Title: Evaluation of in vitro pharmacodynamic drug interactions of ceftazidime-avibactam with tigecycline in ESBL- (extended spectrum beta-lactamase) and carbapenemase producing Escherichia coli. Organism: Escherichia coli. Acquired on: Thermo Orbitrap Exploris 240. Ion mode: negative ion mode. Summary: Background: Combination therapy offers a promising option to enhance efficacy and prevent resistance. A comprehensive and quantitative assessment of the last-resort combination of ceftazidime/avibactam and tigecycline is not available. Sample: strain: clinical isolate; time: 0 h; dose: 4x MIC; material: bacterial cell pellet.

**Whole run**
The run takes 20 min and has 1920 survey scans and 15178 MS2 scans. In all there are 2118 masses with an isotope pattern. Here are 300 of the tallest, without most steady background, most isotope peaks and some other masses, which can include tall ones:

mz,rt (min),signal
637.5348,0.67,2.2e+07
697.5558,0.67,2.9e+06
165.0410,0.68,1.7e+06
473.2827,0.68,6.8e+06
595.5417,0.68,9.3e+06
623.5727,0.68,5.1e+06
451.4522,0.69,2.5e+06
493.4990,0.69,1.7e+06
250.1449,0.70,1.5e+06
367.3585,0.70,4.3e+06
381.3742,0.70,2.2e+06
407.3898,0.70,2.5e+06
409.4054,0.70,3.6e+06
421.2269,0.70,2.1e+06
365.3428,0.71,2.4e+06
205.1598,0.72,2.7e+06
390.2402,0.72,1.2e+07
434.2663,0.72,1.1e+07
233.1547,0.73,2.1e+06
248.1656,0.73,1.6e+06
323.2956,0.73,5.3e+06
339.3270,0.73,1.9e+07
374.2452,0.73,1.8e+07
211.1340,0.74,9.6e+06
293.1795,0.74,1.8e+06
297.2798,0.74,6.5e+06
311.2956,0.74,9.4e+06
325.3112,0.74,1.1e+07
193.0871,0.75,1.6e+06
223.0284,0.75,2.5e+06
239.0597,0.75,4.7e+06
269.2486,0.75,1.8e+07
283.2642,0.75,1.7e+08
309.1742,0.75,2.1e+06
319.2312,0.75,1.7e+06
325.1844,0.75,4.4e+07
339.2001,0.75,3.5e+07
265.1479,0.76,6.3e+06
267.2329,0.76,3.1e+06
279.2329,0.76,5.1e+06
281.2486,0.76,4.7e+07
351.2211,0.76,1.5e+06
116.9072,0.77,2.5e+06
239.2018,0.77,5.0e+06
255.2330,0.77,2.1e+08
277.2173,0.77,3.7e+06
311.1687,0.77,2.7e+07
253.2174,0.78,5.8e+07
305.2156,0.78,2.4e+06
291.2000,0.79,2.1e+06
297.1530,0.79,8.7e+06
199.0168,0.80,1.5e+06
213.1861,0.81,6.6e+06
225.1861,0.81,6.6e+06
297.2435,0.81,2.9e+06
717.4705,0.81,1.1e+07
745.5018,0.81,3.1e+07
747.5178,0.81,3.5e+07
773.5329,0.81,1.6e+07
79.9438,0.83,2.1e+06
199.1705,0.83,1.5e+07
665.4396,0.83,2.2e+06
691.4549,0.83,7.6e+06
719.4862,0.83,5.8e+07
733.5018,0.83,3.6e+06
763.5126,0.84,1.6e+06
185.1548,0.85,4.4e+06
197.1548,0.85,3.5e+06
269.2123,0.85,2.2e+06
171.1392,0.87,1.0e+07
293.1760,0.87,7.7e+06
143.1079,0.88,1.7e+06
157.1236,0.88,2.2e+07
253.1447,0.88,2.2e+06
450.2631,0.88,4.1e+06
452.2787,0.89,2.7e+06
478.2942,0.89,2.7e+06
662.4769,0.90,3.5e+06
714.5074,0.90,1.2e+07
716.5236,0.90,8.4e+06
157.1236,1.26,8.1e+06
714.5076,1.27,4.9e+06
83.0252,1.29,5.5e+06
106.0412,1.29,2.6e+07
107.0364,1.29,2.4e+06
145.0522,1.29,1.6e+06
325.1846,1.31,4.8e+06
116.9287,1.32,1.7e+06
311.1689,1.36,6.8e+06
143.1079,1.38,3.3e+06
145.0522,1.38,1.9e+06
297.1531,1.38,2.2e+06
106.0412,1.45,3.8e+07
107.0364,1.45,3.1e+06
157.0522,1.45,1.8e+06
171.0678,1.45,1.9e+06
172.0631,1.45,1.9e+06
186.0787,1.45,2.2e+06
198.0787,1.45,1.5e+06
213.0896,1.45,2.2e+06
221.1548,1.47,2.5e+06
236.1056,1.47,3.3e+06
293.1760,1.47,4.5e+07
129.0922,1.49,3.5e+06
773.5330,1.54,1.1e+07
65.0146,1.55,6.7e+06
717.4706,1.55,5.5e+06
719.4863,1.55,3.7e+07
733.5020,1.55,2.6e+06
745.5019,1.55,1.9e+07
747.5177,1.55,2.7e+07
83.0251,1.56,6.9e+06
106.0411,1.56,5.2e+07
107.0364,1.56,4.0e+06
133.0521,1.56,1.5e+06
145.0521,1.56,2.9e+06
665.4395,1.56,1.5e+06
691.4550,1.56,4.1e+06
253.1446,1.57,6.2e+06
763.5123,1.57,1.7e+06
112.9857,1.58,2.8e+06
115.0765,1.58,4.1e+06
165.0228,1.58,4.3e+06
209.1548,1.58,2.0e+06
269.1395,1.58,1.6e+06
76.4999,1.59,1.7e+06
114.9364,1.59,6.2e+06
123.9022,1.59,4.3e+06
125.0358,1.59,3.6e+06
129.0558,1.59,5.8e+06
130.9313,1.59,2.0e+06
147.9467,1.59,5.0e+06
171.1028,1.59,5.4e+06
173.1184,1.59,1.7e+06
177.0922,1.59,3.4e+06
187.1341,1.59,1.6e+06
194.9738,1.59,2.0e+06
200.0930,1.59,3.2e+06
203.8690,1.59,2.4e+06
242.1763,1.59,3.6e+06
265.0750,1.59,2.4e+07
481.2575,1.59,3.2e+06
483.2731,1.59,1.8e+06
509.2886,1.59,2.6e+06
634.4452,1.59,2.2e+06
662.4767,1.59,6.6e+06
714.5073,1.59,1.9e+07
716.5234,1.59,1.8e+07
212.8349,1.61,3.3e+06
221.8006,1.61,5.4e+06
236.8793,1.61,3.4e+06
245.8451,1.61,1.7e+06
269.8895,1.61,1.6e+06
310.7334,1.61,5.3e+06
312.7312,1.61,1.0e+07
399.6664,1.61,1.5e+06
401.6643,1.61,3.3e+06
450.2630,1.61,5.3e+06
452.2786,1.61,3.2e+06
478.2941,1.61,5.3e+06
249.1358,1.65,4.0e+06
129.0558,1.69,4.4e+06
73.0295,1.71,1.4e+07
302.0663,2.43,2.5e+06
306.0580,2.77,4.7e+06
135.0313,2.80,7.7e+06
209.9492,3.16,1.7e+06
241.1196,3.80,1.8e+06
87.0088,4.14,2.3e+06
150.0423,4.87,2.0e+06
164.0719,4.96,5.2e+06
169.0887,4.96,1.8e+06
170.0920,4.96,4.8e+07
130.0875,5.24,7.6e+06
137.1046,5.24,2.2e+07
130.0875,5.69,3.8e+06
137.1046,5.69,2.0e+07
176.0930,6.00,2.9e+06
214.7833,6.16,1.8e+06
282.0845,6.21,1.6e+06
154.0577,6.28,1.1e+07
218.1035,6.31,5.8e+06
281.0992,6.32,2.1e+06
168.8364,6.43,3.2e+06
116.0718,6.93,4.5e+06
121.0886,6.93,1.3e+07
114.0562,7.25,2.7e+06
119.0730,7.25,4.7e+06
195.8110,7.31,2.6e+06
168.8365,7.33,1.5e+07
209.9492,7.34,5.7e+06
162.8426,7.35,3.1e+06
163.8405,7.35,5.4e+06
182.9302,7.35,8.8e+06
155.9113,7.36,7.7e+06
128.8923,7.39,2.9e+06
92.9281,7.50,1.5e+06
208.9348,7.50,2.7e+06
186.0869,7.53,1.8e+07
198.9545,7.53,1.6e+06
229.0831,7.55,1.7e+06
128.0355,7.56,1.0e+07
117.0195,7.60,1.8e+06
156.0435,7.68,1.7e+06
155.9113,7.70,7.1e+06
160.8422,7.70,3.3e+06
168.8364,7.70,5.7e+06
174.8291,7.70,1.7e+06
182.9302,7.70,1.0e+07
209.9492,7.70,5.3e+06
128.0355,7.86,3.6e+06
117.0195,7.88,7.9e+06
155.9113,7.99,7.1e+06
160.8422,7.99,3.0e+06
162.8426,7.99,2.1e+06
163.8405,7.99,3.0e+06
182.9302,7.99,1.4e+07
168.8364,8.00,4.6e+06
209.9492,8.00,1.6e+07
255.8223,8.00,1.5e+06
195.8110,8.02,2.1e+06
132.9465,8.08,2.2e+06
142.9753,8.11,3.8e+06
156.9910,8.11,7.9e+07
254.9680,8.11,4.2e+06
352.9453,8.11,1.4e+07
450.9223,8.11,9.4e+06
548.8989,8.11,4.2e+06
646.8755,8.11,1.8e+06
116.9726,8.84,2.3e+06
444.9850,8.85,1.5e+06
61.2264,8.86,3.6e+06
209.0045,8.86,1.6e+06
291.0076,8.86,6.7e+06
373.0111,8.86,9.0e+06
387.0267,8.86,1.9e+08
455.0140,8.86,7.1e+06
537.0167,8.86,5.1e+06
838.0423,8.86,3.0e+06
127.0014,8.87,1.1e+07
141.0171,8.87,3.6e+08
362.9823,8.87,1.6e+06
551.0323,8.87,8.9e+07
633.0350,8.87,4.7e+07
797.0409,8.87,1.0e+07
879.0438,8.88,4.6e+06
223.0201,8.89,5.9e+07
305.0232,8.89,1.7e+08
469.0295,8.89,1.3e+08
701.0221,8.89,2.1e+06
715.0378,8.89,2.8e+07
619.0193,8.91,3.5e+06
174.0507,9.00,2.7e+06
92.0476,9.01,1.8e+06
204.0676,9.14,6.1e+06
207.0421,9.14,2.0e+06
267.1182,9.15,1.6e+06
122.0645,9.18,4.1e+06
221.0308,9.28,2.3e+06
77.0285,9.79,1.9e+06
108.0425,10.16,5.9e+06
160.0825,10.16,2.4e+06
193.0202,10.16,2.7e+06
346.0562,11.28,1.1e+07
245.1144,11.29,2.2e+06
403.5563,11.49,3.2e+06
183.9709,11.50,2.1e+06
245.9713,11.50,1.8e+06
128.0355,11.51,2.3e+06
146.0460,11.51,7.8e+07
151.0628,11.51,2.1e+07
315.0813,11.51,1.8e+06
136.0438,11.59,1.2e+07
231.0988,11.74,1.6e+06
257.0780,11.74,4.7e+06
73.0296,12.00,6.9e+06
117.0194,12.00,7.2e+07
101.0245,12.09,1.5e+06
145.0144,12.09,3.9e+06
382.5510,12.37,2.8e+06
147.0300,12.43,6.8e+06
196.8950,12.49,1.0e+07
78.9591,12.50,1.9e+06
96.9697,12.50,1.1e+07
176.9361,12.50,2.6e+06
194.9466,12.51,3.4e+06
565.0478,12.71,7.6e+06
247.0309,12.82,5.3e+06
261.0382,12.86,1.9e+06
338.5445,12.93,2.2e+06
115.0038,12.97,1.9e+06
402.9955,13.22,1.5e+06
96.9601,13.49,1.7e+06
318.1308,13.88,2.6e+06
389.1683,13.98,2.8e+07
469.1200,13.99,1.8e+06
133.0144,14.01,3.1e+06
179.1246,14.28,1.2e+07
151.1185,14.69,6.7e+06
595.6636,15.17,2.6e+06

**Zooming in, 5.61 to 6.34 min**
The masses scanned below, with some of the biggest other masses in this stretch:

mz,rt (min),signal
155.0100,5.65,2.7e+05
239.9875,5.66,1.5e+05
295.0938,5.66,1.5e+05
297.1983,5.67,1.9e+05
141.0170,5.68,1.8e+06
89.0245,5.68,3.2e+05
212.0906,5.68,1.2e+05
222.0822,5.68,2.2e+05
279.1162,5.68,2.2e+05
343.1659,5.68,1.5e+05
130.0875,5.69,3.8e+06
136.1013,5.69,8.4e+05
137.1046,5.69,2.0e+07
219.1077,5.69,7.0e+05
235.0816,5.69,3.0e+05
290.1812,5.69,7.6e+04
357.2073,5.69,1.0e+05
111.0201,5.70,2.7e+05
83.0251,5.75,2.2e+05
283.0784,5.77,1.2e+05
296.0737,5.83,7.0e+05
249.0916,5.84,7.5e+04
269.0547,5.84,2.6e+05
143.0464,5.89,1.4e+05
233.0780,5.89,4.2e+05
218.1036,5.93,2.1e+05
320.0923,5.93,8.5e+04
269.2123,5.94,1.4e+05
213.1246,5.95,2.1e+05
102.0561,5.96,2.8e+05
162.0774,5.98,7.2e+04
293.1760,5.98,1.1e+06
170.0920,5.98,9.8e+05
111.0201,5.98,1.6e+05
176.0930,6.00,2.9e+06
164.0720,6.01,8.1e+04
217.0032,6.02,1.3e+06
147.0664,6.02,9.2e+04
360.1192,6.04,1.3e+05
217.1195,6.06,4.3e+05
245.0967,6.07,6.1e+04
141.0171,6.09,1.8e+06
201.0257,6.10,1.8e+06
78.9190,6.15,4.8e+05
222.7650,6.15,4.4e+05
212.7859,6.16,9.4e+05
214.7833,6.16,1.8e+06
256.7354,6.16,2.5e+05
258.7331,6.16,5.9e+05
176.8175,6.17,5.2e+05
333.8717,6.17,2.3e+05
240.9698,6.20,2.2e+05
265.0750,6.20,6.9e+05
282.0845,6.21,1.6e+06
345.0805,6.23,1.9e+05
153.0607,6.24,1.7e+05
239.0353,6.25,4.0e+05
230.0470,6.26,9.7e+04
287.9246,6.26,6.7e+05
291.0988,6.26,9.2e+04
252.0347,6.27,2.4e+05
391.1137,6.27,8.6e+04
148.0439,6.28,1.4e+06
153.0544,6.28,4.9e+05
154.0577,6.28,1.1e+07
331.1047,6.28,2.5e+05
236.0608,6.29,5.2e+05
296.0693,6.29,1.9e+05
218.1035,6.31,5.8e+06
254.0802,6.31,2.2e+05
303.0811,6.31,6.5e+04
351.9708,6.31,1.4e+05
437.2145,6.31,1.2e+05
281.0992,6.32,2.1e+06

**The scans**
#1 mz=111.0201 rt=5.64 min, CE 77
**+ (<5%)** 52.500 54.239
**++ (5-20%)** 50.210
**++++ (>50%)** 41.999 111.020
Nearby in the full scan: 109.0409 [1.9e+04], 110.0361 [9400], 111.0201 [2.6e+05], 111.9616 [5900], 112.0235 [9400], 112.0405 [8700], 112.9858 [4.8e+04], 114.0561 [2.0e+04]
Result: Composition C4H3N2O2-; not identified further. This scan alone may not settle the call.

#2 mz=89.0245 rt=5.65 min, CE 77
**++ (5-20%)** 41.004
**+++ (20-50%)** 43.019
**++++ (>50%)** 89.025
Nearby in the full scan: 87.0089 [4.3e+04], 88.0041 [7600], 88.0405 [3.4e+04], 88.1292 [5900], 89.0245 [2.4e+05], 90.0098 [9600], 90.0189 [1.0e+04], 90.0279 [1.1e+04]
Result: Assigned product ions: 43.019 C2H3O-, 41.004 C2HO-. Composition C3H5O3-; not identified further.

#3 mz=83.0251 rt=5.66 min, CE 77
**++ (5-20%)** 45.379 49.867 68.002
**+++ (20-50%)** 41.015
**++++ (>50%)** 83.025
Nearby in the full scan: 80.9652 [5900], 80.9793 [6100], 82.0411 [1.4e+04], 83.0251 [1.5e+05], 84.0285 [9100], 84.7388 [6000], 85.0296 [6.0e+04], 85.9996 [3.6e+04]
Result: Likely formula C3H4N2O ([M-H]-, ion C3H3N2O-).
Structure candidates for C3H4N2O [M-H]-, most likely first: N-cyanoacetamide, CC(=O)NC#N, p=39%; not listed, p=61%

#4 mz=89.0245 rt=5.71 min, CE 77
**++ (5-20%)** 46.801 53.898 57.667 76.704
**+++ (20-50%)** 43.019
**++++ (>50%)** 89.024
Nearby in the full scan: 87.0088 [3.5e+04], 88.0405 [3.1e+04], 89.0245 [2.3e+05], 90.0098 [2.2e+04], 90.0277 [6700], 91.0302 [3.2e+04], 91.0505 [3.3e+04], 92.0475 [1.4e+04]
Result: Composition C3H5O3-; not identified further. This scan alone may not settle the call.

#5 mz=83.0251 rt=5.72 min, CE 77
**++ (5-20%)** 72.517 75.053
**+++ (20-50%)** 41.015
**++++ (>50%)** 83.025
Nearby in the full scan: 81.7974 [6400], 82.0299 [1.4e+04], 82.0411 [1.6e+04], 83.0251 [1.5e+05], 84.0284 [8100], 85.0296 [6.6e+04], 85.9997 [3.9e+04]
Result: Composition C3H3N2O-; not identified further. This scan alone may not settle the call.

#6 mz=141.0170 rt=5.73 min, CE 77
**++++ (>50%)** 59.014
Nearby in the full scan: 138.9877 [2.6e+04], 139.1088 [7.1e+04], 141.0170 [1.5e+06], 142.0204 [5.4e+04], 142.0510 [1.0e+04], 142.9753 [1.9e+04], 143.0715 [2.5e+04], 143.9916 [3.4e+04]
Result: Ion formula probably C4H6NaO4-. Another ion of the same compound would help confirm this.

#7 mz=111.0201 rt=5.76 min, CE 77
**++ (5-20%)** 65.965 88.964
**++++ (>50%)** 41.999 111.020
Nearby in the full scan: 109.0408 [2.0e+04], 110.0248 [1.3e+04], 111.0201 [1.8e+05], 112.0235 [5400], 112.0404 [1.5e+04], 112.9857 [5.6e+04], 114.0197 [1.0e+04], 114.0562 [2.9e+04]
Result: Composition C4H3N2O2-; not identified further.

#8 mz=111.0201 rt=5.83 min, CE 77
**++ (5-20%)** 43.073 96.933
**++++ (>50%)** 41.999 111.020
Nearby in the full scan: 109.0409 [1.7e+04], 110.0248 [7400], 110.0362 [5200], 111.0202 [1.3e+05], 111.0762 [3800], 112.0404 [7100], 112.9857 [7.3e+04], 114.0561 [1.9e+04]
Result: Composition C4H3N2O2-; not identified further.

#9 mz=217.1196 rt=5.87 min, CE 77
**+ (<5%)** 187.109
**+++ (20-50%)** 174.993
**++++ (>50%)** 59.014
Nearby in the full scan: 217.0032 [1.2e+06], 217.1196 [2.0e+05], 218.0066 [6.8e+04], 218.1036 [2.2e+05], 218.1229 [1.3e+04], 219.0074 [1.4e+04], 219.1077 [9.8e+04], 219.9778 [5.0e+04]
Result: Composition C9H17N2O4-; not identified further.

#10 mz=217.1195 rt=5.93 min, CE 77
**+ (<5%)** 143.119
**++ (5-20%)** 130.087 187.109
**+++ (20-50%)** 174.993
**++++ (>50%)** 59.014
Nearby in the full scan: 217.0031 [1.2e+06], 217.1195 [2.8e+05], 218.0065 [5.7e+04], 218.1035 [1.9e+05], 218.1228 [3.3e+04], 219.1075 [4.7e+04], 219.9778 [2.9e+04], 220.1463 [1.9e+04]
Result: Fragments: 187.109 C8H15N2O3-, 130.087 C6H12NO2-, 59.014 C2H3O2-. Composition C9H17N2O4-; not identified further.

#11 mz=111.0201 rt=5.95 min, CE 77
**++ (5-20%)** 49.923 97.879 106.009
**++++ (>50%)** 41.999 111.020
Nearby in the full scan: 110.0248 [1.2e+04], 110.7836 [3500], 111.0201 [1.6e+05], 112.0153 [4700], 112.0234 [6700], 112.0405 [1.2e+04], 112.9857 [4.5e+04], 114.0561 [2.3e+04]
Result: Composition C4H3N2O2-; not identified further.

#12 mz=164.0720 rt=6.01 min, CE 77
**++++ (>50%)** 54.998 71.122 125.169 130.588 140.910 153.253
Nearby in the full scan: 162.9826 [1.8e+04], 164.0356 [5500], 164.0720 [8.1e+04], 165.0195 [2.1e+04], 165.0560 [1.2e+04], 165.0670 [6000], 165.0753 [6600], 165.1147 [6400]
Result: Ion formula probably C9H10NO2-. Much of the strong signal is not assigned to this ion.

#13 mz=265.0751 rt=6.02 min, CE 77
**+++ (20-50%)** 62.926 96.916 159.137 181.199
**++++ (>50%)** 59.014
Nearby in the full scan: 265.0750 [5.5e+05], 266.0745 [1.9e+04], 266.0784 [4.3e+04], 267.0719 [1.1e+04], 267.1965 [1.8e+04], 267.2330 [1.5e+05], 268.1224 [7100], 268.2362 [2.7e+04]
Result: Ion formula probably C10H17O6S-. This scan alone may not settle the call.

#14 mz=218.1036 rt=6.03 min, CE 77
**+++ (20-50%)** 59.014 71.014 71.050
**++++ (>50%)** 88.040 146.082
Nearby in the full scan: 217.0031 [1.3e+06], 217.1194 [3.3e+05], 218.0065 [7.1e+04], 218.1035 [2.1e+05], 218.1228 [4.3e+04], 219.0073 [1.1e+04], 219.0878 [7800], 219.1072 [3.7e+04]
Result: pantothenic acid, C9H17NO5, [M-H]-, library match (level 2). SMILES CC(C)(CO)C(O)C(=O)NCCC(=O)O

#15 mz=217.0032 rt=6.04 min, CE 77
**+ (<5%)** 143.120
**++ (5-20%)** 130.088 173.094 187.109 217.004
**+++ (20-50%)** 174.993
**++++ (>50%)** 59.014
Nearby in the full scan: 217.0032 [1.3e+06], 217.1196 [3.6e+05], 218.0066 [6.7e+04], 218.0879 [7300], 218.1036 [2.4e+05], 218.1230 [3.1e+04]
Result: Tentative formulas, best first: C4H11O6P2- 0.35; C5H5N4O4S- 0.11. Losses from the precursor: C2H2O to 174.993.

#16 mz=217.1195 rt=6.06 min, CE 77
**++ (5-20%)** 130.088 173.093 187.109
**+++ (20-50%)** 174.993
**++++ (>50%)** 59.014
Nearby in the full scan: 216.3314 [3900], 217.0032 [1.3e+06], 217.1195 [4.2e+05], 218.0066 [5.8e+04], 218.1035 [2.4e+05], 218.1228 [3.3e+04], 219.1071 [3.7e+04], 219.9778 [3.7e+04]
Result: Peaks explained: 187.109 C8H15N2O3-, 59.014 C2H3O2-. Composition C9H17N2O4-; not identified further.

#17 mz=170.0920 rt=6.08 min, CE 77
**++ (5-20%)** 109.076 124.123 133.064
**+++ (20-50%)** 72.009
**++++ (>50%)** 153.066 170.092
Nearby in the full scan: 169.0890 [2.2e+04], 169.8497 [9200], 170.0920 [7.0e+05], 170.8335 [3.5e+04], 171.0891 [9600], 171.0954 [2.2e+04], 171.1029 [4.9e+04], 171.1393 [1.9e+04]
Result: Losses from the precursor: NH3 to 153.066.

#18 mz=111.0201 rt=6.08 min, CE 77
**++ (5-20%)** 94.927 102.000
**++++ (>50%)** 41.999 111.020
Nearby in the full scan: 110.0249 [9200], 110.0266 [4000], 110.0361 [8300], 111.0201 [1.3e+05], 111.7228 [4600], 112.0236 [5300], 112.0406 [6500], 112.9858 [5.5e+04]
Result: Composition C4H3N2O2-; not identified further.

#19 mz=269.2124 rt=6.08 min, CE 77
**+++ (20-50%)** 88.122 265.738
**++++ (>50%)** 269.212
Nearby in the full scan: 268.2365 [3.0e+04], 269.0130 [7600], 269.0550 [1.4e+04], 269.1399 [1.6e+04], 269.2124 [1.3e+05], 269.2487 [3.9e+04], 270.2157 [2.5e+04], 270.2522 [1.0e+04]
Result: Composition C16H29O3-; not identified further. This scan alone may not settle the call.

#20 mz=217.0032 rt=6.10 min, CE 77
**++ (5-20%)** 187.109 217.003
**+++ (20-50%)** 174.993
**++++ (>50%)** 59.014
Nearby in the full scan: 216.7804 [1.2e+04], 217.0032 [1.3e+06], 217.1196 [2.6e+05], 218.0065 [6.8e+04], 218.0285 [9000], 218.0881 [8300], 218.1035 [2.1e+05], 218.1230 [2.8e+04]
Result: Tentative formulas, best first: C4H11O6P2- 0.32. Losses from the precursor: C2H2O to 174.993.

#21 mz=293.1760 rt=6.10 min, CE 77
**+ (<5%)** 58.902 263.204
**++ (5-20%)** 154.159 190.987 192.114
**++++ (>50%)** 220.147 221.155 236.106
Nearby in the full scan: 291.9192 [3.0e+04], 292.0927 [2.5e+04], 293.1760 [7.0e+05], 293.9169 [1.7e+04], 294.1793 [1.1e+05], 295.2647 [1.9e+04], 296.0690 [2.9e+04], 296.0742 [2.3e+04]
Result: Precursor ion composition C17H25O4-; no structure assigned.

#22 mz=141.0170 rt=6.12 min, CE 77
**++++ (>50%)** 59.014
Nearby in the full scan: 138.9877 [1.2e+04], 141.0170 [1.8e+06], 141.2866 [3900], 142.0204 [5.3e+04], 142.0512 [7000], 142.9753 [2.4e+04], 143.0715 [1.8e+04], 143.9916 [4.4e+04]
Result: Ion formula probably C4H6NaO4-. Another ion of the same compound would help confirm this.

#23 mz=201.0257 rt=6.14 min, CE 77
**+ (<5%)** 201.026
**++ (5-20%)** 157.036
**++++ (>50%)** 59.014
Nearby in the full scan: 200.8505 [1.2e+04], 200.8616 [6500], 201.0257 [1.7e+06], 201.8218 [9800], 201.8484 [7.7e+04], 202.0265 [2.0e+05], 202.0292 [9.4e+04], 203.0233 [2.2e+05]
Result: Tentative formulas, best first: C5H13O4S2- 0.15.

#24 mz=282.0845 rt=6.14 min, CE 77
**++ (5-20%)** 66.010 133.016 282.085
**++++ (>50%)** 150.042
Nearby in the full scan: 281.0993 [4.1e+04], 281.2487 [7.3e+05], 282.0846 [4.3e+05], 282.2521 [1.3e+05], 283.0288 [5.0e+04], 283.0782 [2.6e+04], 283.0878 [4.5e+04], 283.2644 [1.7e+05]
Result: Likely Guanosine, Nc1nc2c(ncn2C2OC(CO)C(O)C2O)c(=O)[nH]1 (C10H13N5O5, [M-H]-). Class: Purine nucleosides.
Structure candidates for C10H13N5O5 [M-H]-, most likely first: Guanosine, Nc1nc2c(ncn2C2OC(CO)C(O)C2O)c(=O)[nH]1, p=83%; not listed, p=17%

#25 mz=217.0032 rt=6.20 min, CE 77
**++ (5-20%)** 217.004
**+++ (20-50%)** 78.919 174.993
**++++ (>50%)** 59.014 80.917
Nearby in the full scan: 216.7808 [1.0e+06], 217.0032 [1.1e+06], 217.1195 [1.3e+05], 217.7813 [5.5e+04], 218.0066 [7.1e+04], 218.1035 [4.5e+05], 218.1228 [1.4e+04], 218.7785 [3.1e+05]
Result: Unknown. The spectrum may be mixed.

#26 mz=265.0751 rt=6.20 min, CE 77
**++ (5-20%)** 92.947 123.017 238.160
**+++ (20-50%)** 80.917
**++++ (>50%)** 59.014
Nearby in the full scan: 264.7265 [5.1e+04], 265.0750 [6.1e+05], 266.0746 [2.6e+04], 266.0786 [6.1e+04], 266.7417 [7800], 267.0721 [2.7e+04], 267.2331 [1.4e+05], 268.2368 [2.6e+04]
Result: Ion formula probably C10H17O6S-. This scan alone may not settle the call.

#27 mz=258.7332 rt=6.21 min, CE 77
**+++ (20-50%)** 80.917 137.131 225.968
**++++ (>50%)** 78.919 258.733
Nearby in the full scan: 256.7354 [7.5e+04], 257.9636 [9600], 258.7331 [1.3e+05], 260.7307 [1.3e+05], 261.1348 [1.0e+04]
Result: Likely inorganic or metal-containing ion.

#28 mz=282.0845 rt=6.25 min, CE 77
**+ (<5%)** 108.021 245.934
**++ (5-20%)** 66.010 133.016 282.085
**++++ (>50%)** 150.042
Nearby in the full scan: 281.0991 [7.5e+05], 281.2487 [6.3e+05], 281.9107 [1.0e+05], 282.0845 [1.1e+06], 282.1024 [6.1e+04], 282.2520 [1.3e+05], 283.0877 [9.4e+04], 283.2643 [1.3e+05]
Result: Likely Guanosine, Nc1nc2c(ncn2C2OC(CO)C(O)C2O)c(=O)[nH]1 (C10H13N5O5, [M-H]-). Class: Purine nucleosides.
Structure candidates for C10H13N5O5 [M-H]-, most likely first: Guanosine, Nc1nc2c(ncn2C2OC(CO)C(O)C2O)c(=O)[nH]1, p=83%; not listed, p=17%

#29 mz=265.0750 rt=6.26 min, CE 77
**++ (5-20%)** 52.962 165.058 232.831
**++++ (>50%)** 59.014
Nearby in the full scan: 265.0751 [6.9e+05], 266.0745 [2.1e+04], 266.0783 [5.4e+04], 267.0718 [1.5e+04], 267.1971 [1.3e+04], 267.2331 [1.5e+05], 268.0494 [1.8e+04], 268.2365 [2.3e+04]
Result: Ion formula probably C10H17O6S-. This scan alone may not settle the call.

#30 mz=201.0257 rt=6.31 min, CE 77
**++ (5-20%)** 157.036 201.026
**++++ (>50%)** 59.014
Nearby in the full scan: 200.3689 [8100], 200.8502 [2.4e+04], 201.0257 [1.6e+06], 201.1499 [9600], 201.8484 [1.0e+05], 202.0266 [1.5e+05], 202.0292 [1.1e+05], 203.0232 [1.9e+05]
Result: Tentative formulas, best first: C5H13O4S2- 0.16.

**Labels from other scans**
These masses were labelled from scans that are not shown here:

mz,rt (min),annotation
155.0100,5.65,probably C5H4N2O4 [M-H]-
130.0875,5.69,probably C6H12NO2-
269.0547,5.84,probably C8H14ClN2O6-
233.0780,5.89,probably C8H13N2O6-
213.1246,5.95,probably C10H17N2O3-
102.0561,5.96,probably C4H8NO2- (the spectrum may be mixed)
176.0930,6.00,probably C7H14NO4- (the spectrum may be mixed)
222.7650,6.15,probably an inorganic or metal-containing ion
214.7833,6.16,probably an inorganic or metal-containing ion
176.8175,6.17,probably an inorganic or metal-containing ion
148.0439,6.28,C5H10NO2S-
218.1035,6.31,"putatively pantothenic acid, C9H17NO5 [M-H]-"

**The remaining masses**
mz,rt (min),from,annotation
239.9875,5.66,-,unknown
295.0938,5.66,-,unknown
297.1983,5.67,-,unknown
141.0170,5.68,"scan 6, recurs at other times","tentatively C4H6NaO4- (perhaps background, or a peak's tail)"
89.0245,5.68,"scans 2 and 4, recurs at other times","C3H5O3- (perhaps background, or a peak's tail)"
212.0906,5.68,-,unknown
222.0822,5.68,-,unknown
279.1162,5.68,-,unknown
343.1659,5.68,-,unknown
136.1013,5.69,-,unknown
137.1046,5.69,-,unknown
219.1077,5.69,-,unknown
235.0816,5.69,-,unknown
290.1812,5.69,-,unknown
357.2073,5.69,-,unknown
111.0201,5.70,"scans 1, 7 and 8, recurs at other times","probably C4H3N2O2- (perhaps background, or a peak's tail)"
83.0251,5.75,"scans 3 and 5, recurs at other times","probably C3H4N2O [M-H]- (perhaps background, or a peak's tail)"
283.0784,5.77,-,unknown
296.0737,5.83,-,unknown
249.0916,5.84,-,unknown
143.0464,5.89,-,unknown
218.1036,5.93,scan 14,"putatively pantothenic acid, C9H17NO5 [M-H]-"
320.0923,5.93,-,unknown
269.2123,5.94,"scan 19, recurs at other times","probably C16H29O3- (perhaps background, or a peak's tail)"
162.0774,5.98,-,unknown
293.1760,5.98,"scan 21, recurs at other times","C17H25O4- (perhaps background, or a peak's tail)"
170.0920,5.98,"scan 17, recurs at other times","unknown (perhaps background, or a peak's tail)"
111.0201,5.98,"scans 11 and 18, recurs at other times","C4H3N2O2- (perhaps background, or a peak's tail)"
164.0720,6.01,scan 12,tentatively C9H10NO2- (the spectrum may be mixed)
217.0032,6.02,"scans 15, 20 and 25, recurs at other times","unknown (perhaps background, or a peak's tail)"
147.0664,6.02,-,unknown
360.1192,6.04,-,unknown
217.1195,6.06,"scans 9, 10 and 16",C9H17N2O4-
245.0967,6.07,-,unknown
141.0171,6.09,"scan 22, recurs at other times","tentatively C4H6NaO4- (perhaps background, or a peak's tail)"
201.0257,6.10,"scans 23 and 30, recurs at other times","unknown (perhaps background, or a peak's tail)"
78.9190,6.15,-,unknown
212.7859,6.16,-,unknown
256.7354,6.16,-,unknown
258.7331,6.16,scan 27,probably an inorganic or metal-containing ion
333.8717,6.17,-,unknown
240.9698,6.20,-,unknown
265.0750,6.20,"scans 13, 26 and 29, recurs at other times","tentatively C10H17O6S- (perhaps background, or a peak's tail)"
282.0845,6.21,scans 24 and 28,"likely Guanosine, C10H13N5O5 [M-H]-"
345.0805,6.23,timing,probably [M+NO3]- of the molecule that gives 282.0845 (likely Guanosine)
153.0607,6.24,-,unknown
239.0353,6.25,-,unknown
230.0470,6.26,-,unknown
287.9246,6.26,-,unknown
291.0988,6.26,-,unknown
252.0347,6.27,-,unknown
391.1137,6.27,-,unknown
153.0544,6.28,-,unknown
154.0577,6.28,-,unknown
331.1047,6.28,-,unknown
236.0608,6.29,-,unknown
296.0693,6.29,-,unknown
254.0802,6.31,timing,probably [M+Cl]- of the molecule that gives 218.1035 (putatively pantothenic acid)
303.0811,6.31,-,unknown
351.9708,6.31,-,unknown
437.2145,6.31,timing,probably [2M-H]- of the molecule that gives 218.1035 (putatively pantothenic acid)
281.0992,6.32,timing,probably [M+NO3]- of the molecule that gives 218.1035 (putatively pantothenic acid)

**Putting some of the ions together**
- At 6.21 min, 2 masses probably come from one molecule, likely Guanosine (C10H13N5O5): 282.0845 [M-H]- and 345.0805 [M+NO3]-.
- At 6.31 min, 4 masses probably come from one molecule, putatively pantothenic acid (C9H17NO5): 218.1035 [M-H]-, 254.0802 [M+Cl]-, 281.0992 [M+NO3]- and 437.2145 [2M-H]-.